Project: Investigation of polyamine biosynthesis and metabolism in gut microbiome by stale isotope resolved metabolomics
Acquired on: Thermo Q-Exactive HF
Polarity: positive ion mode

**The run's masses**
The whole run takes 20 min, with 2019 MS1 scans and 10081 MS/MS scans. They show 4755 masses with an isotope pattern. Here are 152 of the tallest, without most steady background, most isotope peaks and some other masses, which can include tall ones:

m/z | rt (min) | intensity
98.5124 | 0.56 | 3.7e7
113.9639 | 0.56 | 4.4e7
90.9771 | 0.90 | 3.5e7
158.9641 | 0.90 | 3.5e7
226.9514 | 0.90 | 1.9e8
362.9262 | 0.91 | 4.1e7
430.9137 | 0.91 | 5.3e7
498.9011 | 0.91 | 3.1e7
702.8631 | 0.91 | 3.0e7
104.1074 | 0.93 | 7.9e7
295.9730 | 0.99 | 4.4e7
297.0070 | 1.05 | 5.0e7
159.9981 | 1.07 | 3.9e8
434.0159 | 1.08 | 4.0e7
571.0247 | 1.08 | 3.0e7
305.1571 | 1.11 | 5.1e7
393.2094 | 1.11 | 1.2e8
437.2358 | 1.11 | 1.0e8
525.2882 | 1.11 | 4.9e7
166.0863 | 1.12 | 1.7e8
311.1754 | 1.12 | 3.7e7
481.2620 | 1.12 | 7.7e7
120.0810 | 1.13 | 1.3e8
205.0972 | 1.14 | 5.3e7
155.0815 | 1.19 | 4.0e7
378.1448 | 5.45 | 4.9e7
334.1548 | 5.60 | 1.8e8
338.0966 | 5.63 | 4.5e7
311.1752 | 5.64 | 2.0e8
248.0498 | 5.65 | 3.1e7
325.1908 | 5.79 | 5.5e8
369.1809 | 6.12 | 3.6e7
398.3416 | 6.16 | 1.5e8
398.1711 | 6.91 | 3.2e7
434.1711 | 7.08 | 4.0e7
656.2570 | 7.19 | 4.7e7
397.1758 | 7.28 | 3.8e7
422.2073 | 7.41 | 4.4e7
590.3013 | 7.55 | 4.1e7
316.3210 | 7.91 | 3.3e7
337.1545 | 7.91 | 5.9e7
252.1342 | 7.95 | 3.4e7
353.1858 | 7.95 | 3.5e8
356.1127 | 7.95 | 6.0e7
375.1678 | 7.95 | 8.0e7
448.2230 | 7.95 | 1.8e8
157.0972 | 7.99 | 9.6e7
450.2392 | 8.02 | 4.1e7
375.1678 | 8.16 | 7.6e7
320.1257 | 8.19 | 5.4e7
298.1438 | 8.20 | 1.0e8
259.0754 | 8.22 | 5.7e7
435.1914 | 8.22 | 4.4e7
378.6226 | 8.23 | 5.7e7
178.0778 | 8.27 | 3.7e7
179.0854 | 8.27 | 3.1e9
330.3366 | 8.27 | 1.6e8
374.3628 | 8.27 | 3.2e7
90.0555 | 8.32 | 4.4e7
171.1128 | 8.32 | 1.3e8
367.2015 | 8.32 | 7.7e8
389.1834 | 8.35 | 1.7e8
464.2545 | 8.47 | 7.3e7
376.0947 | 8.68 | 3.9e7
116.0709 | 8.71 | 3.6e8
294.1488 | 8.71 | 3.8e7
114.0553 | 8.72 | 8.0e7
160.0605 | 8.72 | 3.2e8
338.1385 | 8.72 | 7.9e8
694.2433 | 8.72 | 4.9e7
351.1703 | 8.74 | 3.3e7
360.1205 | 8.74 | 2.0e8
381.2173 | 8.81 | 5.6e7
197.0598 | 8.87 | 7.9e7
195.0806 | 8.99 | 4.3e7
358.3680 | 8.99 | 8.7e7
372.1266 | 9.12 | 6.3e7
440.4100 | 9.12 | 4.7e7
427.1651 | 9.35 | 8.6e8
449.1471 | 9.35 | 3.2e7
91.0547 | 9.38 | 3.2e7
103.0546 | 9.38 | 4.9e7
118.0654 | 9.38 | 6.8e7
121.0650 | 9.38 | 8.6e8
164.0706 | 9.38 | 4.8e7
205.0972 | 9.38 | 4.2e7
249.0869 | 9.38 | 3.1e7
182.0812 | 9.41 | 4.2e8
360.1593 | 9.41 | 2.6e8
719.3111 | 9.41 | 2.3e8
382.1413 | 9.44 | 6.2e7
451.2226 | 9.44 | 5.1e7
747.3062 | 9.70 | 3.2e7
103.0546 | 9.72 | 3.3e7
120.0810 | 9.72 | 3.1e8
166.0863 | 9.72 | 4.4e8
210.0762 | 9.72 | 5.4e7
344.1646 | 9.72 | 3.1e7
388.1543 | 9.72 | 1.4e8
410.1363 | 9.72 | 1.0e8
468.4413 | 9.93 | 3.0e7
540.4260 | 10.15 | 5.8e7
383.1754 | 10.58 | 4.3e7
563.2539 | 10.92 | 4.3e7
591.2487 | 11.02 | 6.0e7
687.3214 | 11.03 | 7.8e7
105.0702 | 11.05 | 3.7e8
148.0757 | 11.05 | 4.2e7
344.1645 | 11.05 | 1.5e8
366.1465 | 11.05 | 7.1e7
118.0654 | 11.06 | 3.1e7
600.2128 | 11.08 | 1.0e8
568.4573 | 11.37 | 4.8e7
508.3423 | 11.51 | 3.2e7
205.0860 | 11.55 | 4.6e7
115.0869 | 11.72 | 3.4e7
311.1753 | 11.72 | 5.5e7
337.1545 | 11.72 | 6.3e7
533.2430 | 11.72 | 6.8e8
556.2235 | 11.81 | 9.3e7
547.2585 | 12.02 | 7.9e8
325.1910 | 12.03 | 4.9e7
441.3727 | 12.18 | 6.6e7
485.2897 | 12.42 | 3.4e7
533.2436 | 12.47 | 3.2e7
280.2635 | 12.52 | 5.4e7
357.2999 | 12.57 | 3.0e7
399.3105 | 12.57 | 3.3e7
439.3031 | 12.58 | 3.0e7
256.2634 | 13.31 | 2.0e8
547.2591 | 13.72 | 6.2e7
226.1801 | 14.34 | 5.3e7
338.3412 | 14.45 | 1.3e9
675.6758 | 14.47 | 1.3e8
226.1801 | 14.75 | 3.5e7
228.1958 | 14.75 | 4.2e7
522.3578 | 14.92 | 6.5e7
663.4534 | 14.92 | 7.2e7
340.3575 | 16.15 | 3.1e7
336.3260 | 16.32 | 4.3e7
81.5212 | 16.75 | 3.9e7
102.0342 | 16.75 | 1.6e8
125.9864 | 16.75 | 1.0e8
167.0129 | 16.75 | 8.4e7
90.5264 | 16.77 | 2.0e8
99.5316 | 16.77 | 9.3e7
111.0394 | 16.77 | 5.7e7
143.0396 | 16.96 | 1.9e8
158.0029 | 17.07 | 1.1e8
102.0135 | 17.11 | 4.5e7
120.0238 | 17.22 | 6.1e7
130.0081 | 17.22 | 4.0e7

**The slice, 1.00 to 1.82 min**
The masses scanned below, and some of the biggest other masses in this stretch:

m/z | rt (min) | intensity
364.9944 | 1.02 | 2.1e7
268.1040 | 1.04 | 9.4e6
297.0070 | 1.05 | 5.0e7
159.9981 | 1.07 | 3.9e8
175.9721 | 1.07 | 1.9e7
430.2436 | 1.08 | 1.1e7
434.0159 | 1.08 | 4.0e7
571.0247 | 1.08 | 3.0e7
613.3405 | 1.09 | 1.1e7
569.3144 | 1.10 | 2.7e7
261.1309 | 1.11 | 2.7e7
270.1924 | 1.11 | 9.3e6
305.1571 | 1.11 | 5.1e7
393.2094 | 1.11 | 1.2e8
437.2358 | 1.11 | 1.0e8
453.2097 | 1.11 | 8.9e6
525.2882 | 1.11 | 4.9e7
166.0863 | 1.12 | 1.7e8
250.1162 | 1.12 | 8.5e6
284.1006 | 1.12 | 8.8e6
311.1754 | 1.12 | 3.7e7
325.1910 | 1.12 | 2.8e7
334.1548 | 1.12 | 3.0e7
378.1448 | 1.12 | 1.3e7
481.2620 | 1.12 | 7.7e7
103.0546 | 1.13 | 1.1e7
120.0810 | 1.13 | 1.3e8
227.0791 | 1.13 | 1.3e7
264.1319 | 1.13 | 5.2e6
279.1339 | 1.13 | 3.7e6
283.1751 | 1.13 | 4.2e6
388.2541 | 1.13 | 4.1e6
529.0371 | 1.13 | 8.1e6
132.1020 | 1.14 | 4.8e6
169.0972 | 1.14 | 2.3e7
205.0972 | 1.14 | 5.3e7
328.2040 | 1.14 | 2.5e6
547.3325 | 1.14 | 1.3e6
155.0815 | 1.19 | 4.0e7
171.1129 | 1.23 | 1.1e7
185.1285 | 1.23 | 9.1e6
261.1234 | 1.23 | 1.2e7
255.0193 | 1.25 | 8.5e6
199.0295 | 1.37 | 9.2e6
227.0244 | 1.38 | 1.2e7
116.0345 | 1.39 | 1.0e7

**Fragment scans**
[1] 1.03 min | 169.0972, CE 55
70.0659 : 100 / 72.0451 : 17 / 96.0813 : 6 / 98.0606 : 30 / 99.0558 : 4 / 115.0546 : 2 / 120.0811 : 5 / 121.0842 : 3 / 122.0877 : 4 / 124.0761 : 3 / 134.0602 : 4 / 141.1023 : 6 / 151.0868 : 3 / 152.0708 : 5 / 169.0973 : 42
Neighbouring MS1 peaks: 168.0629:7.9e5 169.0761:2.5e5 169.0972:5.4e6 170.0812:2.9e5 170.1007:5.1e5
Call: Likely Cyclo(-Ala-Pro), CC1N=C(O)C2CCCN2C1=O (C8H12N2O2, [M+H]+). Likely class: Carboxylic acids and derivatives.
Candidates for C8H12N2O2 [M+H]+, with the chance of each: Cyclo(-Ala-Pro), CC1N=C(O)C2CCCN2C1=O, p=0.70 | other, p=0.30
Annotated peaks: 70.0659 = C4H8N+ pyrrolinium (proline/pyrrolidine immonium) | 72.0451 = C3H6NO+ (C5H7NO lost) | 96.0813 = C6H10N+ (C2H3NO2 lost) | 98.0606 = C5H8NO+ (C3H5NO lost) | 141.1023 = C7H13N2O+ (CO lost) | 152.0708 = C8H10NO2+ (NH3 lost) | 169.0973 = C8H13N2O2+ (precursor)

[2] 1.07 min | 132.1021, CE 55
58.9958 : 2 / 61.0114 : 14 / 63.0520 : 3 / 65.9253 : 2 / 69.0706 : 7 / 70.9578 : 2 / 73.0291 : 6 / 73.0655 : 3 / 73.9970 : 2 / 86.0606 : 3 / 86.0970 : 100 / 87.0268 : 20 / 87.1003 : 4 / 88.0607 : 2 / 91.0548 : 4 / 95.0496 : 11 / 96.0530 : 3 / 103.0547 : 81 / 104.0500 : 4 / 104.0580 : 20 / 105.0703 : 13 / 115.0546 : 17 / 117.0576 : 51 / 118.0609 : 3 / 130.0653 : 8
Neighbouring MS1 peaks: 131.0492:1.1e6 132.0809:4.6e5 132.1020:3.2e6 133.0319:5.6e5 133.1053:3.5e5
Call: Ion C6H14NO2+, likely [M+H]+ of C6H13NO2; structure open. Some main peaks are unassigned, so the spectrum may be mixed.

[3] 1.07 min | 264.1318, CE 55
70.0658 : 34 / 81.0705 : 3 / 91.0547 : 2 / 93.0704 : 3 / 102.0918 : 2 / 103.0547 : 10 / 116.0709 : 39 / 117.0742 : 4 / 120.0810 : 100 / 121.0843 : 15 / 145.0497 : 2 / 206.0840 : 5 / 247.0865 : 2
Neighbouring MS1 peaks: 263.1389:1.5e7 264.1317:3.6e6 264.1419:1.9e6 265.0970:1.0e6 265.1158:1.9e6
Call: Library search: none. Candidate ion formulas, none certain: C11H19N3NaO3+ 0.16. Low-mass fragments fit 120.0810 C8H10N+, 116.0709 C5H10NO2+, 70.0658 C4H8N+.

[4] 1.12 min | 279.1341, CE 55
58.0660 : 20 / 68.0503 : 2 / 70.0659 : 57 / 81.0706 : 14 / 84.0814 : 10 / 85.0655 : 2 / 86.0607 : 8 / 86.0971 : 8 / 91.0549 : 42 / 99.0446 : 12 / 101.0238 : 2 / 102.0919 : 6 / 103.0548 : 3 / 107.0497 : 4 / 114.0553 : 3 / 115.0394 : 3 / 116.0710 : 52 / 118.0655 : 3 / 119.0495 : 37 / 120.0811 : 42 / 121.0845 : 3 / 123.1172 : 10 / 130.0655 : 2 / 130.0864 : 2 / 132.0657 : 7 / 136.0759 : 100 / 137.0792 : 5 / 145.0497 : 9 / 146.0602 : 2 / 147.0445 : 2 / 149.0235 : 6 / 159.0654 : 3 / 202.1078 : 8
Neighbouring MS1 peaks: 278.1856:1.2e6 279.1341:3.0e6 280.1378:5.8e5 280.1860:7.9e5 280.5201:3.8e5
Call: [M+H]+ of C14H18N2O4; a weak lead is tyrosyl-proline, NC(Cc1ccc(O)cc1)C(=O)N1CCCC1C(=O)O or something close to it. Likely class: Carboxylic acids and derivatives.
Candidates for C14H18N2O4 [M+H]+, with the chance of each: tyrosyl-proline, NC(Cc1ccc(O)cc1)C(=O)N1CCCC1C(=O)O, p=0.31 | NC(Cc1ccccc1)C(=O)N1CC(O)CC1C(=O)O, p=0.12 | other, p=0.57
Annotated peaks: 58.0660 = C3H8N+ | 70.0659 = C4H8N+ | 81.0706 = C6H9+ | 84.0814 = C5H10N+ | 86.0607 = C4H8NO+ | 86.0971 = C5H12N+ | 91.0549 = C7H7+ | 99.0446 = C5H7O2+ | 102.0919 = C5H12NO+ | 116.0710 = C5H10NO2+ | 119.0495 = C8H7O+ | 120.0811 = C8H10N+ | 123.1172 = C9H15+ | 132.0657 = C5H10NO3+ | 136.0759 = C8H10NO+ | 145.0497 = C6H9O4+ | 149.0235 = C8H5O3+ | 202.1078 = C9H16NO4+ (C5H3N lost)

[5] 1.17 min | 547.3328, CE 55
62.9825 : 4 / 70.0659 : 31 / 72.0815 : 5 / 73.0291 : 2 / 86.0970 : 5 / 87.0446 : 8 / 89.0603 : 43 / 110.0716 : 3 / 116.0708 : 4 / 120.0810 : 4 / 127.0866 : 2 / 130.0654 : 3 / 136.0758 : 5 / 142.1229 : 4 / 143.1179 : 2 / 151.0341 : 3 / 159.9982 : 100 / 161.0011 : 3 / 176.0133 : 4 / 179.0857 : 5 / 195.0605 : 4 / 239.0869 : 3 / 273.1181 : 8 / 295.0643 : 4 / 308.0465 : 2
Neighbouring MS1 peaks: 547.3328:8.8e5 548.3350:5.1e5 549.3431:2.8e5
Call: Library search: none. Formula: undetermined. Low-mass fragments fit 136.0758 C8H10NO+, 89.0603 C4H9O2+, 87.0446 C4H7O2+, 72.0815 C4H10N+, 70.0659 C4H8N+.

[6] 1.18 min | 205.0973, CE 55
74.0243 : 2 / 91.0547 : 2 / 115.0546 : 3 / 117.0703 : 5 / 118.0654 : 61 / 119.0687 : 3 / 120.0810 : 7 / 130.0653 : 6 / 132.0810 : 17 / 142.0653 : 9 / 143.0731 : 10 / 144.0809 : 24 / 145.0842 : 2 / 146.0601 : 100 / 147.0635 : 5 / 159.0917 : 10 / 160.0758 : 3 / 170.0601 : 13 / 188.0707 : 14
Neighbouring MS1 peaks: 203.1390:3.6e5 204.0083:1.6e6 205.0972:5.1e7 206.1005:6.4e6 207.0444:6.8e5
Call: [M+H]+ of Tryptophan (C11H12N2O2); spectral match. NC(Cc1c[nH]c2ccccc12)C(=O)O. Compound class: Organoheterocyclic compounds / Indoles and derivatives.
Annotated peaks: 74.0243 = C2H4NO2+ | 91.0547 = C7H7+ | 115.0546 = C9H7+ (C2H6N2O2 lost) | 117.0703 = C9H9+ (C2H4N2O2 lost) | 118.0654 = C8H8N+ (piece *c1c[nH]c2ccccc12) | 130.0653 = C9H8N+ indolylmethyl (quinolinium) | 132.0810 = C9H10N+ (piece *Cc1c[nH]c2ccccc12) | 142.0653 = C10H8N+ (CH5NO2 lost) | 144.0809 = C10H10N+ (CH3NO2 lost) | 146.0601 = C9H8NO+ (C2H5NO lost) | 159.0917 = C10H11N2+ tryptophan immonium | 160.0758 = C10H10NO+ (CH3NO lost) | 170.0601 = C11H8NO+ (H2O + NH3 lost) | 188.0707 = C11H10NO2+ (NH3 lost)

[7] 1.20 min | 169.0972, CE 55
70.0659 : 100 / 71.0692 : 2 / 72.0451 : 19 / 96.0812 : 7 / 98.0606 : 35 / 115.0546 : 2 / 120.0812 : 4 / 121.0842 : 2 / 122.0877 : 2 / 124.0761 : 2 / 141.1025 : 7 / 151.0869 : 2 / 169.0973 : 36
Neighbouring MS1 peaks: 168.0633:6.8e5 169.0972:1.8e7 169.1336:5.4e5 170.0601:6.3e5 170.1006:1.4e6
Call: Likely Cyclo(-Ala-Pro), CC1N=C(O)C2CCCN2C1=O (C8H12N2O2, [M+H]+). Likely class: Carboxylic acids and derivatives.
Candidates for C8H12N2O2 [M+H]+, with the chance of each: Cyclo(-Ala-Pro), CC1N=C(O)C2CCCN2C1=O, p=0.70 | other, p=0.30
Annotated peaks: 70.0659 = C4H8N+ pyrrolinium (proline/pyrrolidine immonium) | 72.0451 = C3H6NO+ (C5H7NO lost) | 96.0812 = C6H10N+ (C2H3NO2 lost) | 98.0606 = C5H8NO+ (C3H5NO lost) | 141.1025 = C7H13N2O+ (CO lost) | 169.0973 = C8H13N2O2+ (precursor)

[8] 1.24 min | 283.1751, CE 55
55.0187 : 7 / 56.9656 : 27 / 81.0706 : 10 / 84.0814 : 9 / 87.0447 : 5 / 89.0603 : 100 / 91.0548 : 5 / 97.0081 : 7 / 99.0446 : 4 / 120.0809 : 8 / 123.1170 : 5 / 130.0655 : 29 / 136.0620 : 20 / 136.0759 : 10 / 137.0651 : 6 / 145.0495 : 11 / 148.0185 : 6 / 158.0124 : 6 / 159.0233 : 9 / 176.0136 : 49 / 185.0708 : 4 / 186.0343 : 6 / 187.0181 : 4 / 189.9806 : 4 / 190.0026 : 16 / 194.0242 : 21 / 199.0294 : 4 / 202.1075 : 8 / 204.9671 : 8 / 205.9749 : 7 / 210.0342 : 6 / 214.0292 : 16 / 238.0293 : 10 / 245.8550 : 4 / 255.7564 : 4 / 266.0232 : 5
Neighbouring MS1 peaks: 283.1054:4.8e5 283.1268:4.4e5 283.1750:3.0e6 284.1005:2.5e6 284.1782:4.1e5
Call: [M+H]+ of C12H26O7; a weak lead is Hexaethylene glycol, OCCOCCOCCOCCOCCOCCO or something close to it. Some main peaks are unassigned, so the spectrum may be mixed.

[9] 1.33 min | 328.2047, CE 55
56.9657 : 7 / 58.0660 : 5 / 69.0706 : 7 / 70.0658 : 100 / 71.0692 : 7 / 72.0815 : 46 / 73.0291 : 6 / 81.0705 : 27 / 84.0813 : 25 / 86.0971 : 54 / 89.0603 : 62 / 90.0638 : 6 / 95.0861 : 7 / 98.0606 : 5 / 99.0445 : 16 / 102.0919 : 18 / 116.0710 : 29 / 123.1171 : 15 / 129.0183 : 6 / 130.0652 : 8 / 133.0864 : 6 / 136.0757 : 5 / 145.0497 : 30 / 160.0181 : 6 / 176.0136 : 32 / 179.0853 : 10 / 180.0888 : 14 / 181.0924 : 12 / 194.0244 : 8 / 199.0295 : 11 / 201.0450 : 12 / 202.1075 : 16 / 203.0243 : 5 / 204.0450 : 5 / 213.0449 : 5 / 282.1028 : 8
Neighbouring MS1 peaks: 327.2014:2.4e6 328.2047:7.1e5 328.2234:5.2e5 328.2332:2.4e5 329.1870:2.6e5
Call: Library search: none. Candidate ion formulas, none certain: C16H30N3O2S+ 0.09. Low-mass fragments fit 136.0757 C8H10NO+, 130.0652 C9H8N+, 123.1171 C9H15+, 116.0710 C5H10NO2+, 102.0919 C5H12NO+, 99.0445 C5H7O2+, 98.0606 C5H8NO+, 95.0861 C7H11+, 89.0603 C4H9O2+, 86.0971 C5H12N+, 84.0813 C5H10N+, 81.0705 C6H9+, 73.0291 C3H5O2+, 72.0815 C4H10N+, 70.0658 C4H8N+, 69.0706 C5H9+. The spectrum may be mixed.

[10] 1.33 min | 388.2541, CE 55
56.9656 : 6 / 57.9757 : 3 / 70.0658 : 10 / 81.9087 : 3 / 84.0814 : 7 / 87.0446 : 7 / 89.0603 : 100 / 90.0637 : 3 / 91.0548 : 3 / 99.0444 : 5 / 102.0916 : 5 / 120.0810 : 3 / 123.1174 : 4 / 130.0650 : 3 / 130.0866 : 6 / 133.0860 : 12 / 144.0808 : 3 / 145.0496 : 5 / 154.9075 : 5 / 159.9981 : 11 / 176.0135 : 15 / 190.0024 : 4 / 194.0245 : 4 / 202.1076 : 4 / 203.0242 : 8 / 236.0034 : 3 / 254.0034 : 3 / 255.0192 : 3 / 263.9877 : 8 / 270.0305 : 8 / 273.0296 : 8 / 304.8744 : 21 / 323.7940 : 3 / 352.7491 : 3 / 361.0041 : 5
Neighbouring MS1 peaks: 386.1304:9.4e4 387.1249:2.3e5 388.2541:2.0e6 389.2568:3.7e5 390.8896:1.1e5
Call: Likely Octaethylene glycol, OCCOCCOCCOCCOCCOCCOCCOCCO (C16H34O9, [M+NH4]+).
Candidates for C16H34O9 [M+NH4]+, with the chance of each: Octaethylene glycol, OCCOCCOCCOCCOCCOCCOCCOCCO, p=0.83 | other, p=0.17
Annotated peaks: 87.0446 = C4H7O2+ | 89.0603 = C4H9O2+ (piece *CCOCCO) | 99.0444 = C5H7O2+ | 133.0860 = C6H13O3+ (piece *CCOCCOCCO) | 145.0496 = C6H9O4+

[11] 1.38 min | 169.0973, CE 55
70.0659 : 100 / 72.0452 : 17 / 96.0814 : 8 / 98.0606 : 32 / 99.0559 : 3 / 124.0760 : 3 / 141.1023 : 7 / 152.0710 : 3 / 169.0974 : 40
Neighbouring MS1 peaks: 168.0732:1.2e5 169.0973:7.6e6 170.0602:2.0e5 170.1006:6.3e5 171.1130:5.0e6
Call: Likely Cyclo(-Ala-Pro), CC1N=C(O)C2CCCN2C1=O (C8H12N2O2, [M+H]+). Likely class: Carboxylic acids and derivatives.
Candidates for C8H12N2O2 [M+H]+, with the chance of each: Cyclo(-Ala-Pro), CC1N=C(O)C2CCCN2C1=O, p=0.71 | other, p=0.29
Annotated peaks: 70.0659 = C4H8N+ pyrrolinium (proline/pyrrolidine immonium) | 72.0452 = C3H6NO+ (C5H7NO lost) | 96.0814 = C6H10N+ (C2H3NO2 lost) | 98.0606 = C5H8NO+ (C3H5NO lost) | 141.1023 = C7H13N2O+ (CO lost) | 169.0974 = C8H13N2O2+ (precursor)

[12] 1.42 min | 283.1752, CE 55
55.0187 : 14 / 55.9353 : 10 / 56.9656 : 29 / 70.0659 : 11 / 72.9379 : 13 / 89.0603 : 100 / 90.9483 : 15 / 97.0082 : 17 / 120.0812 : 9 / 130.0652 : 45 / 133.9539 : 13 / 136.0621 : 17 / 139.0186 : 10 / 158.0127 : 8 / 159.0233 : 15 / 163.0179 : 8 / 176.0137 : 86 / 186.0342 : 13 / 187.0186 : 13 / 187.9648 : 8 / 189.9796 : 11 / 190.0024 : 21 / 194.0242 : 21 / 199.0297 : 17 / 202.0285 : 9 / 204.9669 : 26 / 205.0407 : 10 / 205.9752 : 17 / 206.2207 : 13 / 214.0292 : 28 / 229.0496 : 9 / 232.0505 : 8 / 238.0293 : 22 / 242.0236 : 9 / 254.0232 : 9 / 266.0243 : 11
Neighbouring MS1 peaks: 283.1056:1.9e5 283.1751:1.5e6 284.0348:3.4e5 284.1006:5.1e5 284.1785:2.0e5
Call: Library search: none. Formula: undetermined. Low-mass fragments fit 120.0812 C8H10N+, 89.0603 C4H9O2+.

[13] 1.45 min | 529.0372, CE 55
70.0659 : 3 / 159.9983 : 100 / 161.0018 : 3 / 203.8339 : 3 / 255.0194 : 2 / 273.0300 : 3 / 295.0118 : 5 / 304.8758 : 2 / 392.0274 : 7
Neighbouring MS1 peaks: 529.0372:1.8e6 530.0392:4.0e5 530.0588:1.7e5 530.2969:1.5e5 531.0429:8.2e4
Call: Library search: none. Candidate ion formulas, none certain: C23H17N2O9S2+ 0.09.

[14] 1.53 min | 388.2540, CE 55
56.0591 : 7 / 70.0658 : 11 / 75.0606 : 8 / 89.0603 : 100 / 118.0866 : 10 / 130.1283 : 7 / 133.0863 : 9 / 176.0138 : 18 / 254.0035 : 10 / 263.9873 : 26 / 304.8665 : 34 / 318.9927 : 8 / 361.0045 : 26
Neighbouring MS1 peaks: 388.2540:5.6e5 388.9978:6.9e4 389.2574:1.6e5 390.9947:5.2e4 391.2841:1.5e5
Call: Likely Octaethylene glycol, OCCOCCOCCOCCOCCOCCOCCOCCO (C16H34O9, [M+NH4]+).

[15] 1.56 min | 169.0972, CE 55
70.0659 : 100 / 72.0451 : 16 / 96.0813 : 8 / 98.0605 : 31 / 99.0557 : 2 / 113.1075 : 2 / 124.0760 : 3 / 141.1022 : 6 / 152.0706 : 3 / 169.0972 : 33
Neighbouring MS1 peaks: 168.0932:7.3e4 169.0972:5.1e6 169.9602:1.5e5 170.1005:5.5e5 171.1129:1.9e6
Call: Likely Cyclo(-Ala-Pro), CC1N=C(O)C2CCCN2C1=O (C8H12N2O2, [M+H]+). Likely class: Carboxylic acids and derivatives.
Candidates for C8H12N2O2 [M+H]+, with the chance of each: Cyclo(-Ala-Pro), CC1N=C(O)C2CCCN2C1=O, p=0.71 | other, p=0.29
Annotated peaks: 70.0659 = C4H8N+ pyrrolinium (proline/pyrrolidine immonium) | 72.0451 = C3H6NO+ (C5H7NO lost) | 96.0813 = C6H10N+ (C2H3NO2 lost) | 98.0605 = C5H8NO+ (C3H5NO lost) | 141.1022 = C7H13N2O+ (CO lost) | 169.0972 = C8H13N2O2+ (precursor)

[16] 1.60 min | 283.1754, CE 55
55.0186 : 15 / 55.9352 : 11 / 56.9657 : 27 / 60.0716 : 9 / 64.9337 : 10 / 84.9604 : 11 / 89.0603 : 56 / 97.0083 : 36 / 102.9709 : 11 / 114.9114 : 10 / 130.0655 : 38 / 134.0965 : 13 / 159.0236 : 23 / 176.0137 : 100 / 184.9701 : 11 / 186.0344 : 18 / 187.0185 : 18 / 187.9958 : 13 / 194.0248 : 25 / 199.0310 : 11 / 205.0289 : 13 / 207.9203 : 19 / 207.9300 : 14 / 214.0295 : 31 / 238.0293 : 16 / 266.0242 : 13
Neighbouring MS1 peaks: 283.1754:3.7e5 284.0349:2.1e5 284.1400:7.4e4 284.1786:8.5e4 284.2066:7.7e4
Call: Tentative composition C12H27O7+. This scan alone may not settle the call. Some main peaks are unassigned, so the spectrum may be mixed.

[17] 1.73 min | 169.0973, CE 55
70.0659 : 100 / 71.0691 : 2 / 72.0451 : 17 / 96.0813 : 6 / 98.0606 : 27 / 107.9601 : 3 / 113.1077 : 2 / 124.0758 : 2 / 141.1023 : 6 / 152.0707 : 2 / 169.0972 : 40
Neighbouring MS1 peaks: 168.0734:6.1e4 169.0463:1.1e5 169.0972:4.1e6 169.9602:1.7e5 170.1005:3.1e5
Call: Likely Cyclo(-Ala-Pro), CC1N=C(O)C2CCCN2C1=O (C8H12N2O2, [M+H]+). Likely class: Carboxylic acids and derivatives.
Candidates for C8H12N2O2 [M+H]+, with the chance of each: Cyclo(-Ala-Pro), CC1N=C(O)C2CCCN2C1=O, p=0.71 | other, p=0.29
Annotated peaks: 70.0659 = C4H8N+ pyrrolinium (proline/pyrrolidine immonium) | 72.0451 = C3H6NO+ (C5H7NO lost) | 96.0813 = C6H10N+ (C2H3NO2 lost) | 98.0606 = C5H8NO+ (C3H5NO lost) | 141.1023 = C7H13N2O+ (CO lost) | 169.0972 = C8H13N2O2+ (precursor)

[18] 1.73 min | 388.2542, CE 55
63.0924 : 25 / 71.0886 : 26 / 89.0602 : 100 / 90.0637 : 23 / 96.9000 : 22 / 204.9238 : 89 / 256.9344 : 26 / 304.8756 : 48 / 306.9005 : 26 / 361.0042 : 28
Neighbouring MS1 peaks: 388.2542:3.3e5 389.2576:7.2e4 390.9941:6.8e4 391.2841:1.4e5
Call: Likely Octaethylene glycol, OCCOCCOCCOCCOCCOCCOCCOCCO (C16H34O9, [M+NH4]+). Some main peaks are unassigned, so the spectrum may be mixed.

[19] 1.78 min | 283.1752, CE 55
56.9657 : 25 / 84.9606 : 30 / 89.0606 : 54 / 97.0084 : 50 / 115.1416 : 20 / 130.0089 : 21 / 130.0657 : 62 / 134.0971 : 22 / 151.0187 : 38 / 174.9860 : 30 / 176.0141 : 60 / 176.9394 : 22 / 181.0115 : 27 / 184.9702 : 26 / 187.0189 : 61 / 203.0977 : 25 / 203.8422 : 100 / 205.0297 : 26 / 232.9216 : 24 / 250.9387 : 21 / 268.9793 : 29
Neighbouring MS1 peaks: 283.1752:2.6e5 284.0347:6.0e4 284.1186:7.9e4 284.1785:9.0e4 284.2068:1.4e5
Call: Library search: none. Formula: undetermined. Low-mass fragments fit 134.0971 C9H12N+.

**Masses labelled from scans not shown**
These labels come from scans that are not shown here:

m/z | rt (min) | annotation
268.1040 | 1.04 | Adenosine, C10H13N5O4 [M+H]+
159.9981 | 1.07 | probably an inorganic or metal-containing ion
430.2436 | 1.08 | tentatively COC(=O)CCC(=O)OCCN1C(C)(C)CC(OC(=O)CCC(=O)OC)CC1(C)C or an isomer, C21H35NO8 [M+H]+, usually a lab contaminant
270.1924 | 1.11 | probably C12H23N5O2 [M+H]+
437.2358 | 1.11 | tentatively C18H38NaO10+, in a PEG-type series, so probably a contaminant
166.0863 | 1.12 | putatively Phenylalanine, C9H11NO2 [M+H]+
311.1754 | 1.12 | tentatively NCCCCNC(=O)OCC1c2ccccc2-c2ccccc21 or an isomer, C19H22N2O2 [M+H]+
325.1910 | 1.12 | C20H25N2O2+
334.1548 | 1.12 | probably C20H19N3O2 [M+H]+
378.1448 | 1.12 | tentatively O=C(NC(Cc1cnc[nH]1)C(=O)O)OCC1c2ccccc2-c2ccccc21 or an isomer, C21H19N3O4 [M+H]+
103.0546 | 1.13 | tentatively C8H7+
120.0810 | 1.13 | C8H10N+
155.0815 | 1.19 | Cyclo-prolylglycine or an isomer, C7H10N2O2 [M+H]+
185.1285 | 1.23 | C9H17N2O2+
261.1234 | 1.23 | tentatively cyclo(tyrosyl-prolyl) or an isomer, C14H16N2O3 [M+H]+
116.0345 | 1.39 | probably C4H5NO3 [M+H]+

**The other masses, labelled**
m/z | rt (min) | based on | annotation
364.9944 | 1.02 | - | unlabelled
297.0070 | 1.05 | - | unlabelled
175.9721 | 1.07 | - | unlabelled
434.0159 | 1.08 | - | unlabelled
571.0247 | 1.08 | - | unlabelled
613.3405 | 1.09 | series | probably an ethoxylated polymer, one of a series 44.026 Da apart in neutral mass
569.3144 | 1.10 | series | probably an ethoxylated polymer, one of a series 44.026 Da apart in neutral mass
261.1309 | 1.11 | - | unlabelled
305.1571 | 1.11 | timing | probably [M+Na]+ of the molecule that gives 283.1751 (tentatively Hexaethylene glycol or an isomer), usually a lab contaminant
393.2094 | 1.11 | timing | probably [M+Na]+ of the molecule that gives 388.2541 (likely Octaethylene glycol), usually a lab contaminant
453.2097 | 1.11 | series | probably an ethoxylated polymer, one of a series 44.026 Da apart in neutral mass
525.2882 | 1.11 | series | probably an ethoxylated polymer, one of a series 44.026 Da apart in neutral mass
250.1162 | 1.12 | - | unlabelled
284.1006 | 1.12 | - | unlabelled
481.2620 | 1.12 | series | probably an ethoxylated polymer, one of a series 44.026 Da apart in neutral mass
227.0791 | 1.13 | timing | probably [M+Na]+ of the molecule that gives 205.0972 (putatively Tryptophan)
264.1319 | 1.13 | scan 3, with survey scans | probably an isotope peak of 261.1309
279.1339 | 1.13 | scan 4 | tentatively tyrosyl-proline or an isomer, C14H18N2O4 [M+H]+
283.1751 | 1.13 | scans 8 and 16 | tentatively Hexaethylene glycol or an isomer, C12H26O7 [M+H]+ (the spectrum may be mixed), usually a lab contaminant
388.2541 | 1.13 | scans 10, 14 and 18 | likely Octaethylene glycol, C16H34O9 [M+NH4]+, usually a lab contaminant
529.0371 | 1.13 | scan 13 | unlabelled
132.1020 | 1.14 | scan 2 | probably C6H13NO2 [M+H]+ (the spectrum may be mixed)
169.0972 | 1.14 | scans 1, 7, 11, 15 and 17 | likely Cyclo(-Ala-Pro), C8H12N2O2 [M+H]+
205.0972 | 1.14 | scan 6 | putatively Tryptophan, C11H12N2O2 [M+H]+
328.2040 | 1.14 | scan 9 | unlabelled
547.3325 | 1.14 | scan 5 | unlabelled
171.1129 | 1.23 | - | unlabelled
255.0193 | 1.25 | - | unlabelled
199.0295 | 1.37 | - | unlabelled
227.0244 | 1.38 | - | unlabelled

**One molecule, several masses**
- At 1.13 min, 2 masses probably come from one molecule, likely Octaethylene glycol (C16H34O9), usually a lab contaminant: 388.2541 [M+NH4]+ and 393.2094 [M+Na]+.
- At 1.13 min, 2 masses probably come from one molecule, tentatively Hexaethylene glycol or an isomer (C12H26O7), usually a lab contaminant: 283.1751 [M+H]+ and 305.1571 [M+Na]+.
- At 1.14 min, 2 masses probably come from one molecule, putatively Tryptophan (C11H12N2O2): 205.0972 [M+H]+ and 227.0791 [M+Na]+.